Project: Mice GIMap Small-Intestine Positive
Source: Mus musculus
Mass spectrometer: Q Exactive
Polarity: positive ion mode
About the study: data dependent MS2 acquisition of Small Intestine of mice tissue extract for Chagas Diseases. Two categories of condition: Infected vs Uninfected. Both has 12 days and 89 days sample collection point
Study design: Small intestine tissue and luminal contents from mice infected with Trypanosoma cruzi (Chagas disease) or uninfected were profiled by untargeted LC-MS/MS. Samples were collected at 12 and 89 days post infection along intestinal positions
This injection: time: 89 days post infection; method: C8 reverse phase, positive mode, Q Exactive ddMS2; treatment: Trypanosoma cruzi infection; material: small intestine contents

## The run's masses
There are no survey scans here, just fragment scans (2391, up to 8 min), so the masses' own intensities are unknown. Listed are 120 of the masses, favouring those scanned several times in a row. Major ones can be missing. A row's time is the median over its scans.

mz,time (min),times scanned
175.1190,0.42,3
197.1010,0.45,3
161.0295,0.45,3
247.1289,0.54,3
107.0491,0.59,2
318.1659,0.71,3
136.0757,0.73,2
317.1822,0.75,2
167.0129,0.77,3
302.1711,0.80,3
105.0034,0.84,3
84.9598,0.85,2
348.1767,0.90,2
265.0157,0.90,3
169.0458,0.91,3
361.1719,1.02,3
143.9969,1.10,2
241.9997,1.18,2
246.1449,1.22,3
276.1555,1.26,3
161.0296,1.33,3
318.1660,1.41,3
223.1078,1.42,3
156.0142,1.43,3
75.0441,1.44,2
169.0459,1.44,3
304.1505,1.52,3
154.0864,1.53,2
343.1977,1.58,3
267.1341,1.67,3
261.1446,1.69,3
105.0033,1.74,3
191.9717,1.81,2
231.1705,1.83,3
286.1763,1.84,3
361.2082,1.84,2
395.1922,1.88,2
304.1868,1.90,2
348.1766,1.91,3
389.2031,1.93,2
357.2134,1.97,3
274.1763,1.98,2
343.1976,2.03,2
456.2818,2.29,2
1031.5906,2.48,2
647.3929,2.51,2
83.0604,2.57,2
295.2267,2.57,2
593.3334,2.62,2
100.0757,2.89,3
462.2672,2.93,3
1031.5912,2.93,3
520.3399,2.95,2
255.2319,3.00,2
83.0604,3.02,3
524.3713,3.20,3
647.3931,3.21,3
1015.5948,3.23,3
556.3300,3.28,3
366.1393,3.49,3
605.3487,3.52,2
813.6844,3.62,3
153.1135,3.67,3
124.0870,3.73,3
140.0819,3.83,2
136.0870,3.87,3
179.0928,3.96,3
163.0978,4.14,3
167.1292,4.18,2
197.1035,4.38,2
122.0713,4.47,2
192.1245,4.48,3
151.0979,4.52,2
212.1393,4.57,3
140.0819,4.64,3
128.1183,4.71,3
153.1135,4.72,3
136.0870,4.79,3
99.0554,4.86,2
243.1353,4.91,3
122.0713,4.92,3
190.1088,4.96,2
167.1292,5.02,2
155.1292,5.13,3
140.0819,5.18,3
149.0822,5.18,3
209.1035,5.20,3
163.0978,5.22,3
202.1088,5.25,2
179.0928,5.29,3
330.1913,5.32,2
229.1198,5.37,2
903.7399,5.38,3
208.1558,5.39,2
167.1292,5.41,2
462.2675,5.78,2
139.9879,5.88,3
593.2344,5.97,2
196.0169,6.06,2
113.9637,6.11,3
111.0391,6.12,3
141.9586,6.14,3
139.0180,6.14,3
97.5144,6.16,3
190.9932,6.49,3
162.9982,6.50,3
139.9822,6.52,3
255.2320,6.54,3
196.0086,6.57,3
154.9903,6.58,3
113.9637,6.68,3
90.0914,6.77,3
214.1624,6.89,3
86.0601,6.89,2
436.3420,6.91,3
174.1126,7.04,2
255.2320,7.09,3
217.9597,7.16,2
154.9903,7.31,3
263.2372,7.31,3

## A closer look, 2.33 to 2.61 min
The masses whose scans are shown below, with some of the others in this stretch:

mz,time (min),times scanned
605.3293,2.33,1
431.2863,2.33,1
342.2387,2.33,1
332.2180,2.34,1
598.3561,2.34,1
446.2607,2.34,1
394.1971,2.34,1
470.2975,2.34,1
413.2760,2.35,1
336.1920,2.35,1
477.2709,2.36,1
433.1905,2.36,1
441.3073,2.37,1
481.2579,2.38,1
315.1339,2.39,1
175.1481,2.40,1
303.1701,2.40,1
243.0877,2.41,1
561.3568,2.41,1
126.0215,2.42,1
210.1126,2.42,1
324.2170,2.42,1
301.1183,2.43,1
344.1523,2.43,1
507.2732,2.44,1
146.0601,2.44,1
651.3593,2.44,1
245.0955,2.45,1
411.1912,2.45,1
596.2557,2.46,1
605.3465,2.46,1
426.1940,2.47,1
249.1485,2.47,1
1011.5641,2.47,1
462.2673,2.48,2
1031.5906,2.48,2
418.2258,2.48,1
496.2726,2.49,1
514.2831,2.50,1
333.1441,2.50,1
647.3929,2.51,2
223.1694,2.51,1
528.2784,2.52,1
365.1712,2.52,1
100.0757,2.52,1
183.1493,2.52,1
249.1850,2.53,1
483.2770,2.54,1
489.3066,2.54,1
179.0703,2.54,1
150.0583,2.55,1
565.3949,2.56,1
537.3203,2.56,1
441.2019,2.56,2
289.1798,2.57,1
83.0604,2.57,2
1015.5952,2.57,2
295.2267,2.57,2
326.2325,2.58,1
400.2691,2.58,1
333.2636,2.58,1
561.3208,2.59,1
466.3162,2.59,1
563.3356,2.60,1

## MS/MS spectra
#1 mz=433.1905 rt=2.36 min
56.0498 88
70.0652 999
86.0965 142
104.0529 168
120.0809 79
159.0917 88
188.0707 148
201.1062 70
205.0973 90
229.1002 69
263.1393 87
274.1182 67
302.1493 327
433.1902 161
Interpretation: [M+H]+ of C21H28N4O4S; probably CSCCC(N)C(=O)N1CCCC1C(=O)NC(Cc1c[nH]c2ccccc12)C(=O)O or a near isomer.
Peak formulas, by exact mass: 433.1902 precursor | 302.1493 C16H20N3O3+ | 274.1182 C14H16N3O3+ | 263.1393 C14H19N2O3+ | 229.1002 C10H17N2O2S+ | 205.0973 C11H13N2O2+ | 201.1062 C9H17N2OS+ | 188.0707 C11H10NO2+ | 159.0917 C10H11N2+ | 120.0809 C8H10N+ | 104.0529 C4H10NS+ | 86.0965 C5H12N+ | 70.0652 C4H8N+ | 56.0498 C3H6N+

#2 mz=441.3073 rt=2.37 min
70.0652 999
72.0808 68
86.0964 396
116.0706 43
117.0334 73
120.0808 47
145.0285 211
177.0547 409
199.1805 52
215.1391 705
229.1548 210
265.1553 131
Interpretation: Composition C22H41N4O5+; not identified further. This ion alone may not settle the call.
Peak formulas, by exact mass: 265.1553 C14H21N2O3+ | 229.1548 C11H21N2O3+ | 215.1391 C10H19N2O3+ | 199.1805 C11H23N2O+ | 177.0547 C10H9O3+ | 145.0285 C9H5O2+ | 120.0808 C8H10N+ | 117.0334 C8H5O+ | 116.0706 C5H10NO2+ | 86.0964 C5H12N+ | 72.0808 C4H10N+ | 70.0652 C4H8N+

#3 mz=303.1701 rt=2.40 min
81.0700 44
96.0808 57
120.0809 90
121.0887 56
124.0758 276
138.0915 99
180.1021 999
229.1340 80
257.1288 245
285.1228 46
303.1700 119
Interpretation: Best ion formula, uncertain: C17H23N2O3+.
Peak formulas, by exact mass: 303.1700 precursor | 257.1288 C15H17N2O2+ (loss of C2H6O) | 229.1340 C14H17N2O+ (loss of C3H6O2) | 180.1021 C10H14NO2+ | 138.0915 C8H12NO+ | 124.0758 C7H10NO+ | 120.0809 C8H10N+ | 96.0808 C6H10N+ | 81.0700 C6H9+

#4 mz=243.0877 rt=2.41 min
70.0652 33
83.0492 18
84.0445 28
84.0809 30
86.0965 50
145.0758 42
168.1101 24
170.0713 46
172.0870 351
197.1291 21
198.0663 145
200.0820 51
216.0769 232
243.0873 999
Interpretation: Formula C12H10N4O2, ion [M+H]+. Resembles lumichrome (c12nc3cc(C)c(C)cc3nc1c(=O)[nH]c(=O)[nH]2) but not peak for peak; possibly an isomer.
Peak formulas, by exact mass: 243.0873 precursor | 216.0769 C11H10N3O2+ (loss of HCN) | 200.0820 C11H10N3O+ (loss of HNCO) | 198.0663 C11H8N3O+ (loss of CH3NO) | 172.0870 C10H10N3+ (loss of C2HNO2) | 170.0713 C10H8N3+ (loss of C2H3NO2) | 145.0758 C9H9N2+ (loss of C3H2N2O2)

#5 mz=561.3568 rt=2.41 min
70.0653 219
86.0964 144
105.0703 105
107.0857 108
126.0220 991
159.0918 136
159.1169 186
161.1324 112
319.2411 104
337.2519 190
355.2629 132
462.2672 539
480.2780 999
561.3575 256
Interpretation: Best ion formula, uncertain: C28H53N2O7S+.
Peak formulas, by exact mass: 561.3575 precursor | 480.2780 C26H42NO5S+ | 462.2672 C26H40NO4S+ | 337.2519 C16H37N2O3S+ | 319.2411 C16H35N2O2S+ | 161.1324 C12H17+ | 159.1169 C12H15+ | 159.0918 C10H11N2+ | 126.0220 C2H8NO3S+ | 107.0857 C8H11+ | 105.0703 C8H9+ | 86.0964 C5H12N+ | 70.0653 C4H8N+

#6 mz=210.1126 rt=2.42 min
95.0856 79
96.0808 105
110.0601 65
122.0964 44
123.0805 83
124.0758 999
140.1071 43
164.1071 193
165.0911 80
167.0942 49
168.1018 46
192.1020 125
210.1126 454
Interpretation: C11H16NO3+; most likely C11H15NO3 as [M+H]+. No structure assigned.
Peak formulas, by exact mass: 210.1126 precursor | 192.1020 C11H14NO2+ (loss of H2O) | 168.1018 C9H14NO2+ (loss of C2H2O) | 165.0911 C10H13O2+ (loss of CH3NO) | 164.1071 C10H14NO+ (loss of CH2O2) | 140.1071 C8H14NO+ (loss of C3H2O2) | 124.0758 C7H10NO+ (loss of C4H6O2) | 123.0805 C8H11O+ (loss of C3H5NO2) | 122.0964 C8H12N+ (loss of C3H4O3) | 110.0601 C6H8NO+ | 96.0808 C6H10N+ | 95.0856 C7H11+

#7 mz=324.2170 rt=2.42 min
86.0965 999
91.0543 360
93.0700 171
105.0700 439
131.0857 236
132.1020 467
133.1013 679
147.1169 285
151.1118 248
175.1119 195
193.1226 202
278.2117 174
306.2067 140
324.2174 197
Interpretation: JA-L-Ile, C18H29NO4, [M+H]+, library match (level 2). SMILES C(=CCC1C(=O)CCC1CC(=O)NC(C(=O)O)C(C)CC)CC Stereochemistry is not determined.
Peak formulas, by exact mass: 324.2174 precursor | 306.2067 C18H28NO3+ (loss of H2O) | 278.2117 C17H28NO2+ (loss of CH2O2) | 193.1226 C12H17O2+ | 175.1119 C12H15O+ | 151.1118 C10H15O+ | 147.1169 C11H15+ | 133.1013 C10H13+ | 132.1020 C6H14NO2+ | 131.0857 C10H11+ | 105.0700 C8H9+ | 93.0700 C7H9+ | 91.0543 C7H7+ | 86.0965 C5H12N+

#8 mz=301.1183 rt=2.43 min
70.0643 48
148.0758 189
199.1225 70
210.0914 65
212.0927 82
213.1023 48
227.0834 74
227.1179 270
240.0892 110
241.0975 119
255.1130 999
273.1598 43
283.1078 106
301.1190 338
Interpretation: C16H17N2O4+; most likely C16H16N2O4 as [M+H]+. No structure assigned.
Peak formulas, by exact mass: 301.1190 precursor | 283.1078 C16H15N2O3+ (loss of H2O) | 255.1130 C15H15N2O2+ (loss of CH2O2) | 241.0975 C14H13N2O2+ (loss of C2H4O2) | 240.0892 C14H12N2O2+• | 227.1179 C14H15N2O+ (loss of C2H2O3) | 213.1023 C13H13N2O+ (loss of C3H4O3) | 212.0927 C10H14NO4+ (loss of C6H3N) | 210.0914 C14H12NO+ (loss of C2H5NO3) | 199.1225 C13H15N2+ | 148.0758 C9H10NO+ | 70.0643 C4H8N+

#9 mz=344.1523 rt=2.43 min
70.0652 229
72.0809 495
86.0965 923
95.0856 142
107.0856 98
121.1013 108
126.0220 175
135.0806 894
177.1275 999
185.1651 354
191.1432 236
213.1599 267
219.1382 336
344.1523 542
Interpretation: C16H26NO5S+; most likely C16H25NO5S as [M+H]+. No structure assigned.
Peak formulas, by exact mass: 344.1523 precursor | 219.1382 C14H19O2+ | 191.1432 C13H19O+ | 177.1275 C12H17O+ | 135.0806 C9H11O+ | 126.0220 C2H8NO3S+ | 121.1013 C9H13+ | 107.0856 C8H11+ | 95.0856 C7H11+ | 86.0965 C5H12N+ | 72.0809 C4H10N+ | 70.0652 C4H8N+

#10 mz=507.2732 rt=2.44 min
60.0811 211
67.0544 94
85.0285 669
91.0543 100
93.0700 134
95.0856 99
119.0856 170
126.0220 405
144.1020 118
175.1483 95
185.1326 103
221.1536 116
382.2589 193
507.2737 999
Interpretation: C23H43N2O8S+; most likely C23H42N2O8S as [M+H]+. No structure assigned.
Chance of each structure for C23H42N2O8S [M+H]+: C[N+](C)(C)CC(CC(=O)[O-])OC(=O)CCCCCCCC=CCCCC(=O)NCCS(=O)(=O)O (in silico) 11% | something else 89%
Peak formulas, by exact mass: 507.2737 precursor | 382.2589 C21H36NO5+ | 221.1536 C14H21O2+ | 185.1326 C14H17+ | 175.1483 C13H19+ | 144.1020 C7H14NO2+ | 126.0220 C2H8NO3S+ | 119.0856 C9H11+ | 95.0856 C7H11+ | 93.0700 C7H9+ | 91.0543 C7H7+ | 85.0285 C4H5O2+ | 67.0544 C5H7+ | 60.0811 C3H10N+

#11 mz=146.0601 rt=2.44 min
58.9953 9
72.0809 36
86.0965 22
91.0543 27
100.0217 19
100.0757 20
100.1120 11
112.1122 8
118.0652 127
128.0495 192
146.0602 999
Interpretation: Composition C9H8NO+; not identified further.
Peak formulas, by exact mass: 146.0602 precursor | 128.0495 C9H6N+ (loss of H2O) | 118.0652 C8H8N+ (loss of CO) | 91.0543 C7H7+ (loss of C2HNO)

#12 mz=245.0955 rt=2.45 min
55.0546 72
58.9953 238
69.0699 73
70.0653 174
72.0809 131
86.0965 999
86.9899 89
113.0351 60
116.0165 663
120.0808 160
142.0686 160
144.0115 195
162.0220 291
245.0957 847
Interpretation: Best ion formula, uncertain: C10H17N2O3S+.
Chance of each structure for C10H18N2O4S [M+H-H2O]+: CCCCC(=O)NC(CS)C(=O)NCC(=O)O (in silico) 12% | something else 88%
Peak formulas, by exact mass: 245.0957 precursor | 162.0220 C5H8NO3S+ (loss of C5H9N) | 144.0115 C5H6NO2S+ | 142.0686 C7H12NS+ | 120.0808 C8H10N+ | 116.0165 C4H6NOS+ | 113.0351 C4H5N2O2+ | 86.9899 C3H3OS+ | 86.0965 C5H12N+ | 72.0809 C4H10N+ | 70.0653 C4H8N+ | 69.0699 C5H9+ | 58.9953 C2H3S+ | 55.0546 C4H7+

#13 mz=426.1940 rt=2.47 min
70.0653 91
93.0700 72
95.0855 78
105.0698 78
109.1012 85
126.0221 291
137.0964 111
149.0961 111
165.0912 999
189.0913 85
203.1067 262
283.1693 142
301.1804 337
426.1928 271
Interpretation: C21H32NO6S+; most likely C21H31NO6S as [M+H]+. No structure assigned.
Peak formulas, by exact mass: 426.1928 precursor | 301.1804 C19H25O3+ | 283.1693 C19H23O2+ | 203.1067 C13H15O2+ | 189.0913 C12H13O2+ | 165.0912 C10H13O2+ | 149.0961 C10H13O+ | 137.0964 C9H13O+ | 126.0221 C2H8NO3S+ | 109.1012 C8H13+ | 105.0698 C8H9+ | 95.0855 C7H11+ | 93.0700 C7H9+ | 70.0653 C4H8N+

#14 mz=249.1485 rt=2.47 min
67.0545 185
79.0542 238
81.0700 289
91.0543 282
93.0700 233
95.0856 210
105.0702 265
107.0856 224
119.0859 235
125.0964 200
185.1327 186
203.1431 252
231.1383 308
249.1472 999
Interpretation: Composition C15H21O3+; not identified further.
Chance of each structure for C15H20O3 [M+H]+: Atractylenolide III, C=C1CCCC2(C)CC3(O)OC(=O)C(C)=C3CC12 20% | Rupestonic acid, C=C(C(=O)O)C1CCC(C)C2CC(=O)C(C)=C2C1 3% | something else 77%
Peak formulas, by exact mass: 249.1472 precursor | 231.1383 C15H19O2+ (loss of H2O) | 203.1431 C14H19O+ (loss of CH2O2) | 185.1327 C14H17+ (loss of CH2O2 + H2O) | 125.0964 C8H13O+ | 119.0859 C9H11+ | 107.0856 C8H11+ | 105.0702 C8H9+ | 95.0856 C7H11+ | 93.0700 C7H9+ | 91.0543 C7H7+ | 81.0700 C6H9+ | 79.0542 C6H7+ | 67.0545 C5H7+

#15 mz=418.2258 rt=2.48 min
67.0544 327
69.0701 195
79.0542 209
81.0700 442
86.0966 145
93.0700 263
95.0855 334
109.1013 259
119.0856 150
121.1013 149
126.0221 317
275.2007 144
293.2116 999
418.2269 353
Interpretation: Best ion formula, uncertain: C20H36NO6S+.
Peak formulas, by exact mass: 418.2269 precursor | 293.2116 C18H29O3+ | 275.2007 C18H27O2+ | 126.0221 C2H8NO3S+ | 121.1013 C9H13+ | 119.0856 C9H11+ | 109.1013 C8H13+ | 95.0855 C7H11+ | 93.0700 C7H9+ | 86.0966 C5H12N+ | 81.0700 C6H9+ | 79.0542 C6H7+ | 69.0701 C5H9+ | 67.0544 C5H7+

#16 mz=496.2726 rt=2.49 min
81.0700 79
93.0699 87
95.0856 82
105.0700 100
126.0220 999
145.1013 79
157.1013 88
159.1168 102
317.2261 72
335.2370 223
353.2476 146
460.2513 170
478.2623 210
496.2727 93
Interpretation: Composition C26H42NO6S+; not identified further.
Peak formulas, by exact mass: 496.2727 precursor | 478.2623 C26H40NO5S+ (loss of H2O) | 460.2513 C26H38NO4S+ (loss of 2 H2O) | 353.2476 C24H33O2+ | 335.2370 C24H31O+ | 317.2261 C24H29+ | 159.1168 C12H15+ | 157.1013 C12H13+ | 145.1013 C11H13+ | 126.0220 C2H8NO3S+ | 105.0700 C8H9+ | 95.0856 C7H11+ | 93.0699 C7H9+ | 81.0700 C6H9+

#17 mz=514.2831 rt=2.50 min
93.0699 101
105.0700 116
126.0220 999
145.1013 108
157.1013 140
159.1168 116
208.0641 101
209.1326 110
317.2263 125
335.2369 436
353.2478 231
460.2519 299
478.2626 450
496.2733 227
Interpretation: C26H44NO7S+; most likely C26H43NO7S as [M+H]+. No structure assigned. Class: Steroids and steroid derivatives.
Chance of each structure for C26H43NO7S [M+H]+: 7-oxo-taurodeoxycholate, CC(CCC(=O)NCCS(=O)(=O)O)C1CCC2C3C(=O)CC4CC(O)CCC4(C)C3CC(O)C12C 7% | CC(CCC(=O)NCCS(=O)(=O)O)C1CCC2C3C(=O)C(O)C4CC(O)CCC4(C)C3CCC12C (in silico) 6% | something else 87%
Peak formulas, by exact mass: 496.2733 C26H42NO6S+ (loss of H2O) | 478.2626 C26H40NO5S+ (loss of 2 H2O) | 460.2519 C26H38NO4S+ (loss of 3 H2O) | 353.2478 C24H33O2+ | 335.2369 C24H31O+ | 317.2263 C24H29+ | 209.1326 C16H17+ | 208.0641 C7H14NO4S+ | 159.1168 C12H15+ | 157.1013 C12H13+ | 145.1013 C11H13+ | 126.0220 C2H8NO3S+ | 105.0700 C8H9+ | 93.0699 C7H9+

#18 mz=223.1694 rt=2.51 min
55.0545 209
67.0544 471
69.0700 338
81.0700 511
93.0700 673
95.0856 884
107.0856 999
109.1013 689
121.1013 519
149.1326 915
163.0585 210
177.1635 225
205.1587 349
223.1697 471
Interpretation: Composition C14H23O2+; not identified further.
Peak formulas, by exact mass: 223.1697 precursor | 205.1587 C14H21O+ (loss of H2O) | 177.1635 C13H21+ (loss of CH2O2) | 149.1326 C11H17+ (loss of C3H6O2) | 121.1013 C9H13+ | 109.1013 C8H13+ | 107.0856 C8H11+ | 95.0856 C7H11+ | 93.0700 C7H9+ | 81.0700 C6H9+ | 69.0700 C5H9+ | 67.0544 C5H7+ | 55.0545 C4H7+

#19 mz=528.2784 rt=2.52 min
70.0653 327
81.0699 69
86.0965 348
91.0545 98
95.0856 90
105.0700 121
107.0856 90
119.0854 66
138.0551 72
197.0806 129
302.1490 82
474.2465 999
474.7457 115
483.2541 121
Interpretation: Best ion formula, uncertain: C22H38N7O8+. This spectrum alone may not be enough to confirm it.
Peak formulas, by exact mass: 474.2465 C22H32N7O5+ (loss of 3 H2O) | 197.0806 C10H13O4+ | 138.0551 C7H8NO2+ | 119.0854 C9H11+ | 107.0856 C8H11+ | 105.0700 C8H9+ | 95.0856 C7H11+ | 91.0545 C7H7+ | 86.0965 C5H12N+ | 81.0699 C6H9+ | 70.0653 C4H8N+

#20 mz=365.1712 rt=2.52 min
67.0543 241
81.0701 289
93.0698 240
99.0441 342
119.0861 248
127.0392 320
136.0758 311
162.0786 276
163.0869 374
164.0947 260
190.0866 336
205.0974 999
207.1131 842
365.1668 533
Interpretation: Low-mass fragments fit 136.0758 C8H10NO+, 127.0392 C6H7O3+, 119.0861 C9H11+, 99.0441 C5H7O2+, 93.0698 C7H9+, 81.0701 C6H9+, 67.0543 C5H7+. Commonly read as 136.0758 (tyrosine immonium), though other structures fit. Ranked ion formulas (unconfirmed): C18H25N2O6+ 0.48.

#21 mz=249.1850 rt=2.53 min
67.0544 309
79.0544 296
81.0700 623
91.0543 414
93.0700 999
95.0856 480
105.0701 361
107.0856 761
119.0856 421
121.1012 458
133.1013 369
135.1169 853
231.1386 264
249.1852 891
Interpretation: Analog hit: FA 18:3;O | [M+H-H2O]+ | delta -28.0313 | -C2H4. That gives C16H25O2+. The formula is firmer than the structure.
Peak formulas, by exact mass: 249.1852 precursor | 135.1169 C10H15+ | 133.1013 C10H13+ | 121.1012 C9H13+ | 119.0856 C9H11+ | 107.0856 C8H11+ | 105.0701 C8H9+ | 95.0856 C7H11+ | 93.0700 C7H9+ | 91.0543 C7H7+ | 81.0700 C6H9+ | 79.0544 C6H7+ | 67.0544 C5H7+

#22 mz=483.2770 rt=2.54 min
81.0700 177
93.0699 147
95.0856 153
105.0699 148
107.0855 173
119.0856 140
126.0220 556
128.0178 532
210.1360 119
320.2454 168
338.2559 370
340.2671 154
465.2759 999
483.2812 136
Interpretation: Low-mass fragments fit 119.0856 C9H11+, 107.0855 C8H11+, 105.0699 C8H9+, 95.0856 C7H11+, 93.0699 C7H9+, 81.0700 C6H9+.

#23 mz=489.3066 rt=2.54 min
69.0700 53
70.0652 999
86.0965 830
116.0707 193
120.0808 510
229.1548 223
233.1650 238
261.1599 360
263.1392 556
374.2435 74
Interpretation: C26H41N4O5+; most likely C26H40N4O5 as [M+H]+. No structure assigned. Class: Polypeptides.
Peak formulas, by exact mass: 374.2435 C21H32N3O3+ | 263.1392 C14H19N2O3+ | 261.1599 C15H21N2O2+ | 233.1650 C14H21N2O+ | 229.1548 C11H21N2O3+ | 120.0808 C8H10N+ | 116.0707 C5H10NO2+ | 86.0965 C5H12N+ | 70.0652 C4H8N+ | 69.0700 C5H9+

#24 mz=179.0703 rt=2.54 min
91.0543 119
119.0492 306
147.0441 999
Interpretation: Tentatively Methyl 4-hydroxycinnamate, COC(=O)C=Cc1ccc(O)cc1 (C10H10O3, [M+H]+). Class: Cinnamic acids and derivatives.
Chance of each structure for C10H10O3 [M+H]+: Methyl 4-hydroxycinnamate, COC(=O)C=Cc1ccc(O)cc1 66% | methyl (2E)-3-(3-hydroxyphenyl)acrylate, COC(=O)C=Cc1cccc(O)c1 4% | something else 30%
Peak formulas, by exact mass: 147.0441 C9H7O2+ (loss of CH4O) | 119.0492 C8H7O+ (loss of C2H4O2) | 91.0543 C7H7+ (loss of C3H4O3)

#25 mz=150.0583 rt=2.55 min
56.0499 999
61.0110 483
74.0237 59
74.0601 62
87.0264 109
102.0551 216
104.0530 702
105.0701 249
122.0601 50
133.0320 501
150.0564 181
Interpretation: [M+H]+, C5H11NO2S, CSCCC(N)C(=O)O, Methionine [level 2] Stereochemistry is not determined.
Peak formulas, by exact mass: 133.0320 C5H9O2S+ (loss of NH3) | 104.0530 C4H10NS+ (loss of CH2O2) | 102.0551 C4H8NO2+ (loss of CH4S) | 87.0264 C4H7S+ (loss of CH5NO2) | 74.0601 C3H8NO+ (loss of C2H4OS) | 74.0237 C2H4NO2+ (loss of C3H8S) | 61.0110 C2H5S+ (loss of C3H7NO2) | 56.0499 C3H6N+ (loss of C2H6O2S)

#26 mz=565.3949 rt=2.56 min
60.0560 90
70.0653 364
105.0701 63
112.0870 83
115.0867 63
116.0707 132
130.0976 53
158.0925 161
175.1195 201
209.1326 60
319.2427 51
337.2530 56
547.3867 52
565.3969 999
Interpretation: Neutral formula C30H52N4O6 ([M+H]+); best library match Arg-CA, SMILES CC(CCC(=O)NC(CCCN=C(N)N)C(=O)O)C1CCC2C3C(O)CC4CC(O)CCC4(C)C3CC(O)C12C. No standard was run, so an isomer is possible.
Peak formulas, by exact mass: 565.3969 precursor | 547.3867 C30H51N4O5+ (loss of H2O) | 209.1326 C16H17+ | 175.1195 C6H15N4O2+ | 158.0925 C6H12N3O2+ | 130.0976 C5H12N3O+ | 116.0707 C5H10NO2+ | 115.0867 C5H11N2O+ | 112.0870 C5H10N3+ | 105.0701 C8H9+ | 70.0653 C4H8N+

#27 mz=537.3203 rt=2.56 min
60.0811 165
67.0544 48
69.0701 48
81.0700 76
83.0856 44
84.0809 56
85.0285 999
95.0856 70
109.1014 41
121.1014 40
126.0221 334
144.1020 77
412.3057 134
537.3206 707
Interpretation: C25H49N2O8S+; most likely C25H48N2O8S as [M+H]+. No structure assigned.
Chance of each structure for C25H48N2O8S [M+H]+: C[N+](C)(C)CC(CC(=O)[O-])OC(=O)CCCCCCCCCCCCCCC(=O)NCCS(=O)(=O)O (in silico) 21% | something else 79%
Peak formulas, by exact mass: 537.3206 precursor | 412.3057 C23H42NO5+ | 144.1020 C7H14NO2+ | 126.0221 C2H8NO3S+ | 121.1014 C9H13+ | 109.1014 C8H13+ | 95.0856 C7H11+ | 85.0285 C4H5O2+ | 84.0809 C5H10N+ | 83.0856 C6H11+ | 81.0700 C6H9+ | 69.0701 C5H9+ | 67.0544 C5H7+ | 60.0811 C3H10N+

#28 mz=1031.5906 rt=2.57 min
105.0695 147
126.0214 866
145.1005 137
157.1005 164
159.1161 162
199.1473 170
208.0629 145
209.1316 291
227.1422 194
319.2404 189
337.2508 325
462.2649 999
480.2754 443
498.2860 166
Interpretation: Composition C52H91N2O14S2+; not identified further.
Peak formulas, by exact mass: 462.2649 C29H36NO4+ | 227.1422 C16H19O+ | 209.1316 C8H21N2O2S+ | 199.1473 C15H19+ | 159.1161 C12H15+ | 157.1005 C12H13+ | 145.1005 C11H13+ | 105.0695 C8H9+

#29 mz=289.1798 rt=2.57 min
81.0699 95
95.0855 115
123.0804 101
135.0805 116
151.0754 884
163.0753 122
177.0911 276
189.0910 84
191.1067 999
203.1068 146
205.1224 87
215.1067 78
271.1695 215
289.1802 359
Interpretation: Composition C18H25O3+; not identified further.
Peak formulas, by exact mass: 289.1802 precursor | 271.1695 C18H23O2+ (loss of H2O) | 215.1067 C14H15O2+ (loss of C4H10O) | 205.1224 C13H17O2+ (loss of C5H8O) | 203.1068 C13H15O2+ (loss of C5H10O) | 191.1067 C12H15O2+ (loss of C6H10O) | 189.0910 C12H13O2+ | 177.0911 C11H13O2+ | 163.0753 C10H11O2+ | 151.0754 C9H11O2+ | 135.0805 C9H11O+ | 123.0804 C8H11O+ | 95.0855 C7H11+ | 81.0699 C6H9+

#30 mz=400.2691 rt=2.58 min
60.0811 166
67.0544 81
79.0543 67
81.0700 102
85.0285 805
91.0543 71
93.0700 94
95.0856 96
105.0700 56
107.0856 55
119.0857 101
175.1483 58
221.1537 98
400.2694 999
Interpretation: [M+H]+ of CAR 14:2;O2, C21H37NO6 (rule-based lipid annotation).
Peak formulas, by exact mass: 400.2694 precursor | 221.1537 C14H21O2+ | 175.1483 C13H19+ | 119.0857 C9H11+ | 107.0856 C8H11+ | 105.0700 C8H9+ | 95.0856 C7H11+ | 93.0700 C7H9+ | 91.0543 C7H7+ | 85.0285 C4H5O2+ | 81.0700 C6H9+ | 79.0543 C6H7+ | 67.0544 C5H7+ | 60.0811 C3H10N+

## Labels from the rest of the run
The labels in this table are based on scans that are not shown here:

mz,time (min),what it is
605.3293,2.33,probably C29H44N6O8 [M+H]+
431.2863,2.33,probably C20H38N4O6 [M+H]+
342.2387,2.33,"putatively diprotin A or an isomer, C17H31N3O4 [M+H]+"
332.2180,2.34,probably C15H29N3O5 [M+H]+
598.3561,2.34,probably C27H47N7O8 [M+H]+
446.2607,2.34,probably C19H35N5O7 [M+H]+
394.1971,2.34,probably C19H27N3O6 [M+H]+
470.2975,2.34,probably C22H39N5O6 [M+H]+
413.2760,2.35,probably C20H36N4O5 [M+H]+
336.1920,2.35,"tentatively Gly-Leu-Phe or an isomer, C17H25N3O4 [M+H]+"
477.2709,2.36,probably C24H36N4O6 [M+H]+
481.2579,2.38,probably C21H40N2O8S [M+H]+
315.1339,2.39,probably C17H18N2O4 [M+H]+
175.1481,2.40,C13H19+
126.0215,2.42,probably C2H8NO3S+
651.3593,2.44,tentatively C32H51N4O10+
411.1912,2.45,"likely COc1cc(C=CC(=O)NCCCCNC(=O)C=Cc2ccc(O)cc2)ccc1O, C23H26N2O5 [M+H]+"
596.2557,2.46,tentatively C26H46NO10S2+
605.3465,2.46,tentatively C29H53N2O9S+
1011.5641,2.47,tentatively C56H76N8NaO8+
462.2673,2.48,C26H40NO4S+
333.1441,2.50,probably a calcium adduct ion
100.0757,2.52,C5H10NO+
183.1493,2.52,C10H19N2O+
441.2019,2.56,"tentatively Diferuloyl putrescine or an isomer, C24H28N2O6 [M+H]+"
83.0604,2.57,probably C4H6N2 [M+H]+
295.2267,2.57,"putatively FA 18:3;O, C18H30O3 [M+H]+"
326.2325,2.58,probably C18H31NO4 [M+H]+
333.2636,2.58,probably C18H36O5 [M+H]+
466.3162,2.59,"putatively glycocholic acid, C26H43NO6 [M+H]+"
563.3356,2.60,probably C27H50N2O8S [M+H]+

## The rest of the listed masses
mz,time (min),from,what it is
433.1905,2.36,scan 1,"likely CSCCC(N)C(=O)N1CCCC1C(=O)NC(Cc1c[nH]c2ccccc12)C(=O)O or an isomer, C21H28N4O4S [M+H]+"
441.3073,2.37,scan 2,probably C22H41N4O5+
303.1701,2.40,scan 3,tentatively C17H23N2O3+
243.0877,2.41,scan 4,"tentatively lumichrome or an isomer, C12H10N4O2 [M+H]+"
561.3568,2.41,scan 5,tentatively C28H53N2O7S+
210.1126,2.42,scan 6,probably C11H15NO3 [M+H]+
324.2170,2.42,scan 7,"putatively JA-L-Ile or an isomer, C18H29NO4 [M+H]+"
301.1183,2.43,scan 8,probably C16H16N2O4 [M+H]+
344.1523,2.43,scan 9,probably C16H25NO5S [M+H]+
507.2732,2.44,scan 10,probably C23H42N2O8S [M+H]+
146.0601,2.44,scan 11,C9H8NO+
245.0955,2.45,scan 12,tentatively C10H17N2O3S+
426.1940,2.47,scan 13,probably C21H31NO6S [M+H]+
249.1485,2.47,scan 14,C15H21O3+
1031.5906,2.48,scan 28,C52H91N2O14S2+
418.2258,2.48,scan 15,tentatively C20H36NO6S+
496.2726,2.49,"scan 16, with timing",probably [M+H-H2O]+ of the molecule that gives 514.2831 (C26H43NO7S)
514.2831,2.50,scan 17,probably C26H43NO7S [M+H]+
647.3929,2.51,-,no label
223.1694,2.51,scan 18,C14H23O2+
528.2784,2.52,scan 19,tentatively C22H38N7O8+
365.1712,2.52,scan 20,no label
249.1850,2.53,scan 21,C16H25O2+
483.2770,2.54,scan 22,no label
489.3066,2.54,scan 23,probably C26H40N4O5 [M+H]+
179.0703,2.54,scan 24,"tentatively Methyl 4-hydroxycinnamate, C10H10O3 [M+H]+"
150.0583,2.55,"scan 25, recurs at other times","putatively Methionine, C5H11NO2S [M+H]+ (perhaps background, or a peak's tail)"
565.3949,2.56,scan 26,"putatively Arg-CA, C30H52N4O6 [M+H]+"
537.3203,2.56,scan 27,probably C25H48N2O8S [M+H]+
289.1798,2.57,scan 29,C18H25O3+
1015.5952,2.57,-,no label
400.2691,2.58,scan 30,"CAR 14:2;O2, C21H37NO6 [M+H]+"
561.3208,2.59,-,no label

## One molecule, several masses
- At 2.50 min, 2 masses probably come from one molecule, C26H43NO7S: 514.2831 [M+H]+ and 496.2726 [M+H-H2O]+.